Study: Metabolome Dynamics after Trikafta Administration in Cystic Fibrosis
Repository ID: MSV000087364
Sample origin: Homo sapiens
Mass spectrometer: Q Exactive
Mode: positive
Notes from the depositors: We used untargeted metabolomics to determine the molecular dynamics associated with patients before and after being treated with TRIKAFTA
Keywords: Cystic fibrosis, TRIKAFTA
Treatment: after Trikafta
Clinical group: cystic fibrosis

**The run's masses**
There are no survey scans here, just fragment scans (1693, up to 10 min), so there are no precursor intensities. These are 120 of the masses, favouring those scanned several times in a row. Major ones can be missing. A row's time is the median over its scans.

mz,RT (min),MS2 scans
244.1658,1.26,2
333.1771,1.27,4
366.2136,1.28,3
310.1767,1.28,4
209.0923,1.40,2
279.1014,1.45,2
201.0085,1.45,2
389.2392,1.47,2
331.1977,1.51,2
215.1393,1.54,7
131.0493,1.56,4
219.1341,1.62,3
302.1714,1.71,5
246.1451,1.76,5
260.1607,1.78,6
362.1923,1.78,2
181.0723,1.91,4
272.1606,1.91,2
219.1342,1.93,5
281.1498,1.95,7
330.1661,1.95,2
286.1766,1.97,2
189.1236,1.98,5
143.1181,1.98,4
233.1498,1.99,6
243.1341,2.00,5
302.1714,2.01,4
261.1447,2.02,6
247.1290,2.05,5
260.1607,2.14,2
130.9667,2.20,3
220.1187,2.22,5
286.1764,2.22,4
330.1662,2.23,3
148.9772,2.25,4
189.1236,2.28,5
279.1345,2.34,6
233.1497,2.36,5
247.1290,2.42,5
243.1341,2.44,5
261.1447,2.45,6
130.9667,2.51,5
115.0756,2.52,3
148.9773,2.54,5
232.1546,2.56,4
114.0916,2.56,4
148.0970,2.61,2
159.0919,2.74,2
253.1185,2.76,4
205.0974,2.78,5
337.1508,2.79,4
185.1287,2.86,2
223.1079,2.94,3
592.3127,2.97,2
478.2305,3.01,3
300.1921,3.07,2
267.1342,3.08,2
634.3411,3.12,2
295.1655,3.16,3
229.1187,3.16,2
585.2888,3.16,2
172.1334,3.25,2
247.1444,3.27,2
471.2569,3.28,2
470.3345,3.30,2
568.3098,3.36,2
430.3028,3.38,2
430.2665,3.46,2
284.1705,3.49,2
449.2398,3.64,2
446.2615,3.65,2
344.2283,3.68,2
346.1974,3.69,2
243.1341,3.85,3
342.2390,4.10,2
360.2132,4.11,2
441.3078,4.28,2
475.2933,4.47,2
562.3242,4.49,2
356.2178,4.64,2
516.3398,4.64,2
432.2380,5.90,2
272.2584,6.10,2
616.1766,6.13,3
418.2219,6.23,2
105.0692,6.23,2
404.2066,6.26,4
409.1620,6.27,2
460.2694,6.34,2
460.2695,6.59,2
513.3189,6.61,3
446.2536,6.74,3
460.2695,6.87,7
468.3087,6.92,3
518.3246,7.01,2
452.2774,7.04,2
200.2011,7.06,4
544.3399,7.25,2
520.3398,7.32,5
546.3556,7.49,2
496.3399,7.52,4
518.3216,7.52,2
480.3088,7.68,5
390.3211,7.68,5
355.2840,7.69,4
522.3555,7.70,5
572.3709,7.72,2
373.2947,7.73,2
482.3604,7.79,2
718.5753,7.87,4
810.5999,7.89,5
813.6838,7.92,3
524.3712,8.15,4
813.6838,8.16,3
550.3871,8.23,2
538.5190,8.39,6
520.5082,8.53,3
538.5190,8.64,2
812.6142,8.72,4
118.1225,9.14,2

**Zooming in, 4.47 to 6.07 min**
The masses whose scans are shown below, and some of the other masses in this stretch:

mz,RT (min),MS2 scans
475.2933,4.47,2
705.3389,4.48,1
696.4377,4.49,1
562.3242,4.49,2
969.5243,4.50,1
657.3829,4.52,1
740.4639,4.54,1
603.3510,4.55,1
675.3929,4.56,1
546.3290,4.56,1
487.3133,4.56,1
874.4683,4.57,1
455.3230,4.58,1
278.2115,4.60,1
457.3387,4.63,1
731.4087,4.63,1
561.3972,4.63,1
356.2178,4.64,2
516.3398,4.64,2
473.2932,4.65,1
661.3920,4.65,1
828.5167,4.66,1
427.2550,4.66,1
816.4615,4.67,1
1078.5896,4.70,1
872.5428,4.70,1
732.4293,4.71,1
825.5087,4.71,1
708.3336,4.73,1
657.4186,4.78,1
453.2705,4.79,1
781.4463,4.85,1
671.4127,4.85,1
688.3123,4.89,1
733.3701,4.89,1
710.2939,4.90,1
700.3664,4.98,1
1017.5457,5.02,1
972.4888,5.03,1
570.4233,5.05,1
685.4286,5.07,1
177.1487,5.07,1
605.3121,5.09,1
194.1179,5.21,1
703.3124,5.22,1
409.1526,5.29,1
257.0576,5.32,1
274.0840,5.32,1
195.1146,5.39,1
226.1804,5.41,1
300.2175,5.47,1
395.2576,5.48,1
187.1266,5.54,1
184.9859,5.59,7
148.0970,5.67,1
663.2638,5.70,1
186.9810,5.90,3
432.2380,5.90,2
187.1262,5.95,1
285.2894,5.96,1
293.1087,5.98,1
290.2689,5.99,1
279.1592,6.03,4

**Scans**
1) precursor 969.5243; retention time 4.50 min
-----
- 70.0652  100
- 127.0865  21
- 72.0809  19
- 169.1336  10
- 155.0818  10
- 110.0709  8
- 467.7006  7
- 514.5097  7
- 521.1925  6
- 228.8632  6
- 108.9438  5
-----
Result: By mass alone: 169.1336 C9H17N2O+, 155.0818 C7H11N2O2+, 127.0865 C6H11N2O+, 110.0709 C5H8N3+, 72.0809 C4H10N+, 70.0652 C4H8N+.

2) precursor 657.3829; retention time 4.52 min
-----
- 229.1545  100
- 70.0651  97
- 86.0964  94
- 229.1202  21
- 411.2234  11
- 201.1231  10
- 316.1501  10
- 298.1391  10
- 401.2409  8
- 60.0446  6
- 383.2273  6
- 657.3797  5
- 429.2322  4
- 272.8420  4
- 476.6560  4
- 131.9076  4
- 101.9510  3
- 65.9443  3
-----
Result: Ion formula probably C30H53N6O10+. Another ion of the same compound would help confirm this.
Annotated peaks: 657.3797: C30H53N6O10+ precursor; 316.1501: C13H22N3O6+; 298.1391: C13H20N3O5+; 229.1545: C11H21N2O3+; 229.1202: C11H13N6+; 201.1231: C9H17N2O3+; 86.0964: C5H12N+; 70.0651: C4H8N+; 60.0446: C2H6NO+

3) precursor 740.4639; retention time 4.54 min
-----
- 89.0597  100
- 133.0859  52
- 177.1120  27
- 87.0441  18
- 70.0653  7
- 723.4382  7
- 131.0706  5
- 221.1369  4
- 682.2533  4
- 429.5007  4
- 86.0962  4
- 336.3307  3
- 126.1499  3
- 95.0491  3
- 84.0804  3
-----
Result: Likely HO-PEG16-OH, OCCOCCOCCOCCOCCOCCOCCOCCOCCOCCOCCOCCOCCOCCOCCOCCO (C32H66O17, [M+NH4]+). Class: Organooxygen compounds.
Annotated peaks: 723.4382: C32H67O17+ loss of NH3; 177.1120: C8H17O4+ (piece *CCOCCOCCOCCO); 133.0859: C6H13O3+ (piece *CCOCCOCCO); 131.0706: C6H11O3+; 89.0597: C4H9O2+ (piece *CCOCCO); 87.0441: C4H7O2+
Chance of each structure for C32H66O17 [M+NH4]+: HO-PEG16-OH, OCCOCCOCCOCCOCCOCCOCCOCCOCCOCCOCCOCCOCCOCCOCCOCCO (0.82); not listed (0.18)

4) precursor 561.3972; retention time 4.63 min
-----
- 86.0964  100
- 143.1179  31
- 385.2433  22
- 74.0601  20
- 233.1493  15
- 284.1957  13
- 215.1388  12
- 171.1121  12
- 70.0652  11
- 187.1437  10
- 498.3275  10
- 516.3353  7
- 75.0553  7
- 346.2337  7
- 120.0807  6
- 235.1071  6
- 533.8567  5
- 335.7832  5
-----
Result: By mass alone: 143.1179 C7H15N2O+, 120.0807 C8H10N+, 86.0964 C5H12N+, 75.0553 C2H7N2O+, 74.0601 C3H8NO+, 70.0652 C4H8N+.

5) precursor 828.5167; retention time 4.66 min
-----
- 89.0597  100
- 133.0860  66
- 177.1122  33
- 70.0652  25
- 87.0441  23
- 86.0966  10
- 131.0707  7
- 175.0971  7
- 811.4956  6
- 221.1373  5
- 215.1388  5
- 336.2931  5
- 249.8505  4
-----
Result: Ion formula probably C36H78NO19+. Class: Organooxygen compounds.
Annotated peaks: 177.1122: C8H17O4+; 175.0971: C8H15O4+; 133.0860: C6H13O3+; 131.0707: C6H11O3+; 89.0597: C4H9O2+; 87.0441: C4H7O2+

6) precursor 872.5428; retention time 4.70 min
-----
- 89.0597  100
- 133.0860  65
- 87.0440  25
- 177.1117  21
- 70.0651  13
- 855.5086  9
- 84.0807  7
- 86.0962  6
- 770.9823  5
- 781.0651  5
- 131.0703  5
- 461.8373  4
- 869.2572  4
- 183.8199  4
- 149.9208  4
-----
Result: Likely OCCOCCOCCOCCOCCOCCOCCOCCOCCOCCOCCOCCOCCOCCOCCOCCOCCOCCOCCO (C38H78O20, [M+NH4]+).
Annotated peaks: 177.1117: C8H17O4+ (piece *CCOCCOCCOCCO); 133.0860: C6H13O3+ (piece *CCOCCOCCO); 131.0703: C6H11O3+; 89.0597: C4H9O2+ (piece *CCOCCO); 87.0440: C4H7O2+
Chance of each structure for C38H78O20 [M+NH4]+: OCCOCCOCCOCCOCCOCCOCCOCCOCCOCCOCCOCCOCCOCCOCCOCCOCCOCCOCCO (0.71); not listed (0.29)

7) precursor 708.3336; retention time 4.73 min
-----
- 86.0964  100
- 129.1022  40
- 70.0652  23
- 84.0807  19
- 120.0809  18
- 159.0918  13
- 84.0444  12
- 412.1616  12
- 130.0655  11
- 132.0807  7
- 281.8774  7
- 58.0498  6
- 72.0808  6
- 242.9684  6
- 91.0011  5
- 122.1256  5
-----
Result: By mass alone: 159.0918 C10H11N2+, 132.0807 C9H10N+, 130.0655 C9H8N+, 129.1022 C6H13N2O+, 120.0809 C8H10N+, 86.0964 C5H12N+, 84.0807 C5H10N+, 84.0444 C4H6NO+, 72.0808 C4H10N+, 70.0652 C4H8N+.

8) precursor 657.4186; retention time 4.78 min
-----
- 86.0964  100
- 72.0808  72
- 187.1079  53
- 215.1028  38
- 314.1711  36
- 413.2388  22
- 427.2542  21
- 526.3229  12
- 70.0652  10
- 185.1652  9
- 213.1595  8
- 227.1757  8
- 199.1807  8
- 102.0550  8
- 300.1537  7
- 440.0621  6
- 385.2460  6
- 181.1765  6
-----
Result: By mass alone: 102.0550 C4H8NO2+, 86.0964 C5H12N+, 72.0808 C4H10N+, 70.0652 C4H8N+.

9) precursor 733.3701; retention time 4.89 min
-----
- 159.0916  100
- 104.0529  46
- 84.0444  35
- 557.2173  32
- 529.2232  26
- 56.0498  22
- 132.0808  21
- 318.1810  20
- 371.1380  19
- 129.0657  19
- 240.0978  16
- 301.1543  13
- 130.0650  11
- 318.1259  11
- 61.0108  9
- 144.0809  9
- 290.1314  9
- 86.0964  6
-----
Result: Ion formula probably C34H53N8O8S+.
Annotated peaks: 557.2173: C26H33N6O6S+ loss of C8H20N2O2; 318.1810: C17H24N3O3+; 240.0978: C10H14N3O4+; 159.0916: C10H11N2+; 144.0809: C10H10N+; 132.0808: C9H10N+; 130.0650: C9H8N+; 129.0657: C5H9N2O2+; 104.0529: C4H10NS+; 86.0964: C5H12N+; 84.0444: C4H6NO+; 61.0108: C2H5S+; 56.0498: C3H6N+

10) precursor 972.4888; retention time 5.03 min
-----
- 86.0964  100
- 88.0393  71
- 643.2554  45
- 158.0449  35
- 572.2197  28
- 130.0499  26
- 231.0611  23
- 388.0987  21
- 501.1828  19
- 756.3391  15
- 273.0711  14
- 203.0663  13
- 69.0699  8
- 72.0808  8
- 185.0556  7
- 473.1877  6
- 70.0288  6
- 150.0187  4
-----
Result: By mass alone: 158.0449 C6H8NO4+, 130.0499 C5H8NO3+, 88.0393 C3H6NO2+, 86.0964 C5H12N+, 72.0808 C4H10N+, 70.0288 C3H4NO+, 69.0699 C5H9+.

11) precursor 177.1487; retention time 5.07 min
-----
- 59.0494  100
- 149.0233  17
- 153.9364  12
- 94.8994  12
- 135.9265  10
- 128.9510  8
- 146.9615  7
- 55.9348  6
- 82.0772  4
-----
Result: Ion formula probably C9H21O3+.
Annotated peaks: 59.0494: C3H7O+ loss of C6H14O2

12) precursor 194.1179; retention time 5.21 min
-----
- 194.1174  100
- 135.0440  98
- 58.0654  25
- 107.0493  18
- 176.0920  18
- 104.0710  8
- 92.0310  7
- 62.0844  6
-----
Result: [M]+ of C11H16NO2; best candidate, uncertain: (4-carboxyphenyl)methyl-trimethylazanium, C[N+](C)(C)Cc1ccc(C(=O)O)cc1.
Annotated peaks: 194.1174: C11H16NO2+ precursor; 135.0440: C8H7O2+ loss of C3H9N; 107.0493: C7H7O+ loss of C4H9NO; 104.0710: C4H10NO2+ loss of C7H6; 58.0654: C3H8N+ loss of C8H8O2
Chance of each structure for C11H16NO2 [M]+: (4-carboxyphenyl)methyl-trimethylazanium, C[N+](C)(C)Cc1ccc(C(=O)O)cc1 (0.56); (3-carboxyphenyl)methyl-trimethylazanium, C[N+](C)(C)Cc1cccc(C(=O)O)c1 (0.06); not listed (0.38)

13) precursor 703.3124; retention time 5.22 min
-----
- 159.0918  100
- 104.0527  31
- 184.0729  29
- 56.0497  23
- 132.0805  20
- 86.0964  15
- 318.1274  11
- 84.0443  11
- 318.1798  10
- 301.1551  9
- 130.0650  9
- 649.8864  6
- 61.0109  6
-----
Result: Likely formula C33H46N6O9S ([M+H]+, ion C33H47N6O9S+).
Annotated peaks: 159.0918: C10H11N2+; 132.0805: C9H10N+; 130.0650: C9H8N+; 104.0527: C4H10NS+; 86.0964: C5H12N+; 84.0443: C4H6NO+; 61.0109: C2H5S+; 56.0497: C3H6N+

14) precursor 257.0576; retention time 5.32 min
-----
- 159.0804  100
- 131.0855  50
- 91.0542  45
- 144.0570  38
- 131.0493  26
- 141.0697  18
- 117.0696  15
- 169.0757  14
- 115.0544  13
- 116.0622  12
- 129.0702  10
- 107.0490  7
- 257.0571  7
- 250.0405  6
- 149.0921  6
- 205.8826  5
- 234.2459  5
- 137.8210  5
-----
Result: Ion formula probably C11H14O5P+.
Annotated peaks: 257.0571: C11H14O5P+ precursor; 159.0804: C11H11O+ loss of H3PO4; 144.0570: C10H8O+•; 141.0697: C11H9+; 131.0855: C10H11+ loss of CH3O5P; 131.0493: C9H7O+ loss of C2H7O4P; 129.0702: C10H9+ loss of CH5O5P; 117.0696: C9H9+ loss of C2H5O5P; 116.0622: C9H8+•; 115.0544: C9H7+ loss of C2H7O5P; 107.0490: C7H7O+ loss of C4H7O4P; 91.0542: C7H7+ loss of C4H7O5P

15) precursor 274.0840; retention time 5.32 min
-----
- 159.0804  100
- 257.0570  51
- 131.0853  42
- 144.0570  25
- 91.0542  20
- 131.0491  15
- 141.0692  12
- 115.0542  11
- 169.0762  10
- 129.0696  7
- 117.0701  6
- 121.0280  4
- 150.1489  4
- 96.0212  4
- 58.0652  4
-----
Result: Ion formula probably C11H17NO5P+.
Annotated peaks: 257.0570: C11H14O5P+ loss of NH3; 141.0692: C11H9+; 131.0853: C10H11+ loss of CH6NO5P; 131.0491: C9H7O+; 129.0696: C10H9+; 121.0280: C7H5O2+ loss of C4H12NO3P; 117.0701: C9H9+ loss of C2H8NO5P; 115.0542: C9H7+; 91.0542: C7H7+ loss of C4H10NO5P

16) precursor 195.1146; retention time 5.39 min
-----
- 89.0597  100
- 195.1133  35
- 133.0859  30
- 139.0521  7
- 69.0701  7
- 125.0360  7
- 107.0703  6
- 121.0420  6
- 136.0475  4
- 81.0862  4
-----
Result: Ion formula probably C8H20O3P+. A better scan would help confirm this.

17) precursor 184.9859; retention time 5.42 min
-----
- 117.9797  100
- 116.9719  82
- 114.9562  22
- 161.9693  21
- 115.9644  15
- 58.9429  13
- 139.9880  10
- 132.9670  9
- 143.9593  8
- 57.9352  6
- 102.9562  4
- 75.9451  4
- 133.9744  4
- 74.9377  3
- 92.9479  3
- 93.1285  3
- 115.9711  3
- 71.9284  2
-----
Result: Reads as inorganic or metal-containing ion.

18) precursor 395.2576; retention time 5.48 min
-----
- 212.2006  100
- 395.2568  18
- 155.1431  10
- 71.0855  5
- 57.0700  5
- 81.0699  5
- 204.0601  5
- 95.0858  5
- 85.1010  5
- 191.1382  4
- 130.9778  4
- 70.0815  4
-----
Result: Likely formula C18H38N2O5S ([M+H]+, ion C18H39N2O5S+).
Annotated peaks: 395.2568: C18H39N2O5S+ precursor; 212.2006: C13H26NO+ loss of C5H13NO4S; 191.1382: C8H19N2O3+; 155.1431: C10H19O+; 95.0858: C7H11+; 85.1010: C6H13+; 81.0699: C6H9+; 71.0855: C5H11+; 57.0700: C4H9+
Chance of each structure: CCCCCCCCCC(=O)NCCC[N+](C)(C)CC(O)CS(=O)(=O)[O-] as [M+H]+ (0.30); CCCCCCCCCC(=O)NCCC[N+](C)(C)CC(O)CS(=O)(=O)O as [M]+ (0.05); not listed (0.65)

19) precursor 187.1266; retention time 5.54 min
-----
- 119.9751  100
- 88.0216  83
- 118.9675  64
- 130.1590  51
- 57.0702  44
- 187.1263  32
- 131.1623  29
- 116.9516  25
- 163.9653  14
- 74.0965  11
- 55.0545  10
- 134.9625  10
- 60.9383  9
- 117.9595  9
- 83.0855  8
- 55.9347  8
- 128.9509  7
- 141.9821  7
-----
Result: Ion formula C9H19N2S+; adduct and structure open. A better scan would help confirm this.

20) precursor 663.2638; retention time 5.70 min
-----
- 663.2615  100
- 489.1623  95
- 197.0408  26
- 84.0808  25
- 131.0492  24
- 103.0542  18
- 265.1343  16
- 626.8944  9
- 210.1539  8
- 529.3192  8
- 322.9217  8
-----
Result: By mass alone: 103.0542 C8H7+, 84.0808 C5H10N+.

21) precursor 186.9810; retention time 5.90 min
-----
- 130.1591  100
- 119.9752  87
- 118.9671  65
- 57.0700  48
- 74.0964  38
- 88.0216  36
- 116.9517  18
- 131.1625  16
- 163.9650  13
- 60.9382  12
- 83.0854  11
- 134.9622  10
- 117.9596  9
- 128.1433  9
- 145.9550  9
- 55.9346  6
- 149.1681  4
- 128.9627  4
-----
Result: Reads as inorganic or metal-containing ion. A better scan would help confirm this.

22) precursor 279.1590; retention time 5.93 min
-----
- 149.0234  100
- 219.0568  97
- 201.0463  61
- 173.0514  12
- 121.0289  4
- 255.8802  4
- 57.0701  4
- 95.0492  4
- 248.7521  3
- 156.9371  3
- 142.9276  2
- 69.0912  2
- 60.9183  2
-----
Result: Tentatively Dibutyl phthalate, CCCCOC(=O)c1ccccc1C(=O)OCCCC or a related isomer (C16H22O4, [M+H]+).

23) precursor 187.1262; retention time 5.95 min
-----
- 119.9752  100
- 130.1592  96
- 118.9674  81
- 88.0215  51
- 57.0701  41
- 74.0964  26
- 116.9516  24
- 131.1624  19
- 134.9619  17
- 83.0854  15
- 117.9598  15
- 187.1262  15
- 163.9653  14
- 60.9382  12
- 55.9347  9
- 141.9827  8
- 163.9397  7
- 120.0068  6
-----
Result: Ion formula probably C9H19N2S+. The call may need more than this one scan.

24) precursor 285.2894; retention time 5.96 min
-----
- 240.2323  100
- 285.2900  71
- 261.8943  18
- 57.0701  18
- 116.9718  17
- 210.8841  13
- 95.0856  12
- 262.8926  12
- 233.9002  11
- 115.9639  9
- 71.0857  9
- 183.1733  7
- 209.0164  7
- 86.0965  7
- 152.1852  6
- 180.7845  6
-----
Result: Ion formula probably C17H37N2O+.
Annotated peaks: 285.2900: C17H37N2O+ precursor; 240.2323: C15H30NO+ loss of C2H7N; 95.0856: C7H11+; 86.0965: C5H12N+ loss of C12H25NO; 71.0857: C5H11+; 57.0701: C4H9+
Chance of each structure for C17H36N2O [M+H]+: N-[3-(Dimethylamino)propyl]dodecanamide, CCCCCCCCCCCC(=O)NCCCN(C)C (0.21); not listed (0.79)

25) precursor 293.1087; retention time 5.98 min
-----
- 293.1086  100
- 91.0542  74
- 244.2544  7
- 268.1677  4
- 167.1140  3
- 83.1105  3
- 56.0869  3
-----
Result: Ion formula probably C19H18OP+. A better scan would help confirm this.

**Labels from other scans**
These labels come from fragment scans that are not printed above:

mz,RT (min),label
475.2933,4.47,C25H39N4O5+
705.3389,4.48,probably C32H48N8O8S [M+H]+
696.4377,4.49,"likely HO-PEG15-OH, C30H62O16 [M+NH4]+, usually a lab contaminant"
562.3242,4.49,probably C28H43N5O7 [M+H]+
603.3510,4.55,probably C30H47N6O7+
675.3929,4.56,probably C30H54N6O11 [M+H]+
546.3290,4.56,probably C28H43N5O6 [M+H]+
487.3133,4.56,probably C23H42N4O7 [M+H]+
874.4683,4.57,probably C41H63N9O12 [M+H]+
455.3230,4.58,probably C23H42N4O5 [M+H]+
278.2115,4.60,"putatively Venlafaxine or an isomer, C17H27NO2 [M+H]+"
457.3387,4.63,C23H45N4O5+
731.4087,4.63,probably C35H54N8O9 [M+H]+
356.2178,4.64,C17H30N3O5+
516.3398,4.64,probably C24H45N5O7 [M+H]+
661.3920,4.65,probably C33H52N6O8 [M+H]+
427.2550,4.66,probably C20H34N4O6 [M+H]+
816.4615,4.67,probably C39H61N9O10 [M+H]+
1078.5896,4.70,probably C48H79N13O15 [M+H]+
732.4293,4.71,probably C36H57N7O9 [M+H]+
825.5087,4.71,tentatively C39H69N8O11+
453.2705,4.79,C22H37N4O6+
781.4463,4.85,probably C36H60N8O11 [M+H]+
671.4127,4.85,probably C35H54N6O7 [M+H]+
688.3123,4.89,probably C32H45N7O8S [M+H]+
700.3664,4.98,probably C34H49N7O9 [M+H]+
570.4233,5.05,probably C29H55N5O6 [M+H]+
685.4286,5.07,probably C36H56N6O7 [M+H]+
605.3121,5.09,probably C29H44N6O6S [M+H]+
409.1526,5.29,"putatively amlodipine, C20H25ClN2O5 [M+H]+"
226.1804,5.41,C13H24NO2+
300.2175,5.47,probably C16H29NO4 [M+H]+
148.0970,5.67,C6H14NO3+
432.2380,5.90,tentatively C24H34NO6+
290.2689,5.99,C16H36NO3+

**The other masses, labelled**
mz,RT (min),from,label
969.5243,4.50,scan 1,unknown
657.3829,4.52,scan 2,tentatively C30H53N6O10+
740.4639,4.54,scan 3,"likely HO-PEG16-OH, C32H66O17 [M+NH4]+, usually a lab contaminant"
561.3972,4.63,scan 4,unknown
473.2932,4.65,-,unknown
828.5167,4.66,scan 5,tentatively C36H78NO19+
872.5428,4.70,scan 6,"likely OCCOCCOCCOCCOCCOCCOCCOCCOCCOCCOCCOCCOCCOCCOCCOCCOCCOCCOCCO, C38H78O20 [M+NH4]+, usually a lab contaminant"
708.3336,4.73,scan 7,unknown
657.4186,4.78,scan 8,unknown
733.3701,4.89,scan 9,tentatively C34H53N8O8S+
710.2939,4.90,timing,probably [M+Na]+ of the molecule that gives 688.3123 (C32H45N7O8S)
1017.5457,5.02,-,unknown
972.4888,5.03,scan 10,unknown
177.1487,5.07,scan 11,tentatively C9H21O3+
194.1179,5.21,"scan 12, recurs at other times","tentatively (4-carboxyphenyl)methyl-trimethylazanium, C11H16NO2 [M]+, usually a lab contaminant (perhaps background, or a peak's tail)"
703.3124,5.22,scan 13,probably C33H46N6O9S [M+H]+
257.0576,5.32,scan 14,tentatively C11H14O5P+
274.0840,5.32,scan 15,tentatively C11H17NO5P+
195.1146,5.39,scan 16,tentatively C8H20O3P+
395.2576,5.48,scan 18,probably C18H38N2O5S [M+H]+
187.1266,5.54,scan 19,probably C9H19N2S+
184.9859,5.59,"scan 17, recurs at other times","probably an inorganic or metal-containing ion (perhaps background, or a peak's tail)"
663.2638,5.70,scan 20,unknown
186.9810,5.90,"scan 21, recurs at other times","probably an inorganic or metal-containing ion (perhaps background, or a peak's tail)"
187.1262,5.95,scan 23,tentatively C9H19N2S+
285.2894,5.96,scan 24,tentatively C17H37N2O+
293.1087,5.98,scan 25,tentatively C19H18OP+
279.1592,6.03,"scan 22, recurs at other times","tentatively Dibutyl phthalate or an isomer, C16H22O4 [M+H]+, usually a lab contaminant (perhaps background, or a peak's tail)"

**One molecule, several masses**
- At 4.89 min, 2 masses probably come from one molecule, C32H45N7O8S: 688.3123 [M+H]+ and 710.2939 [M+Na]+.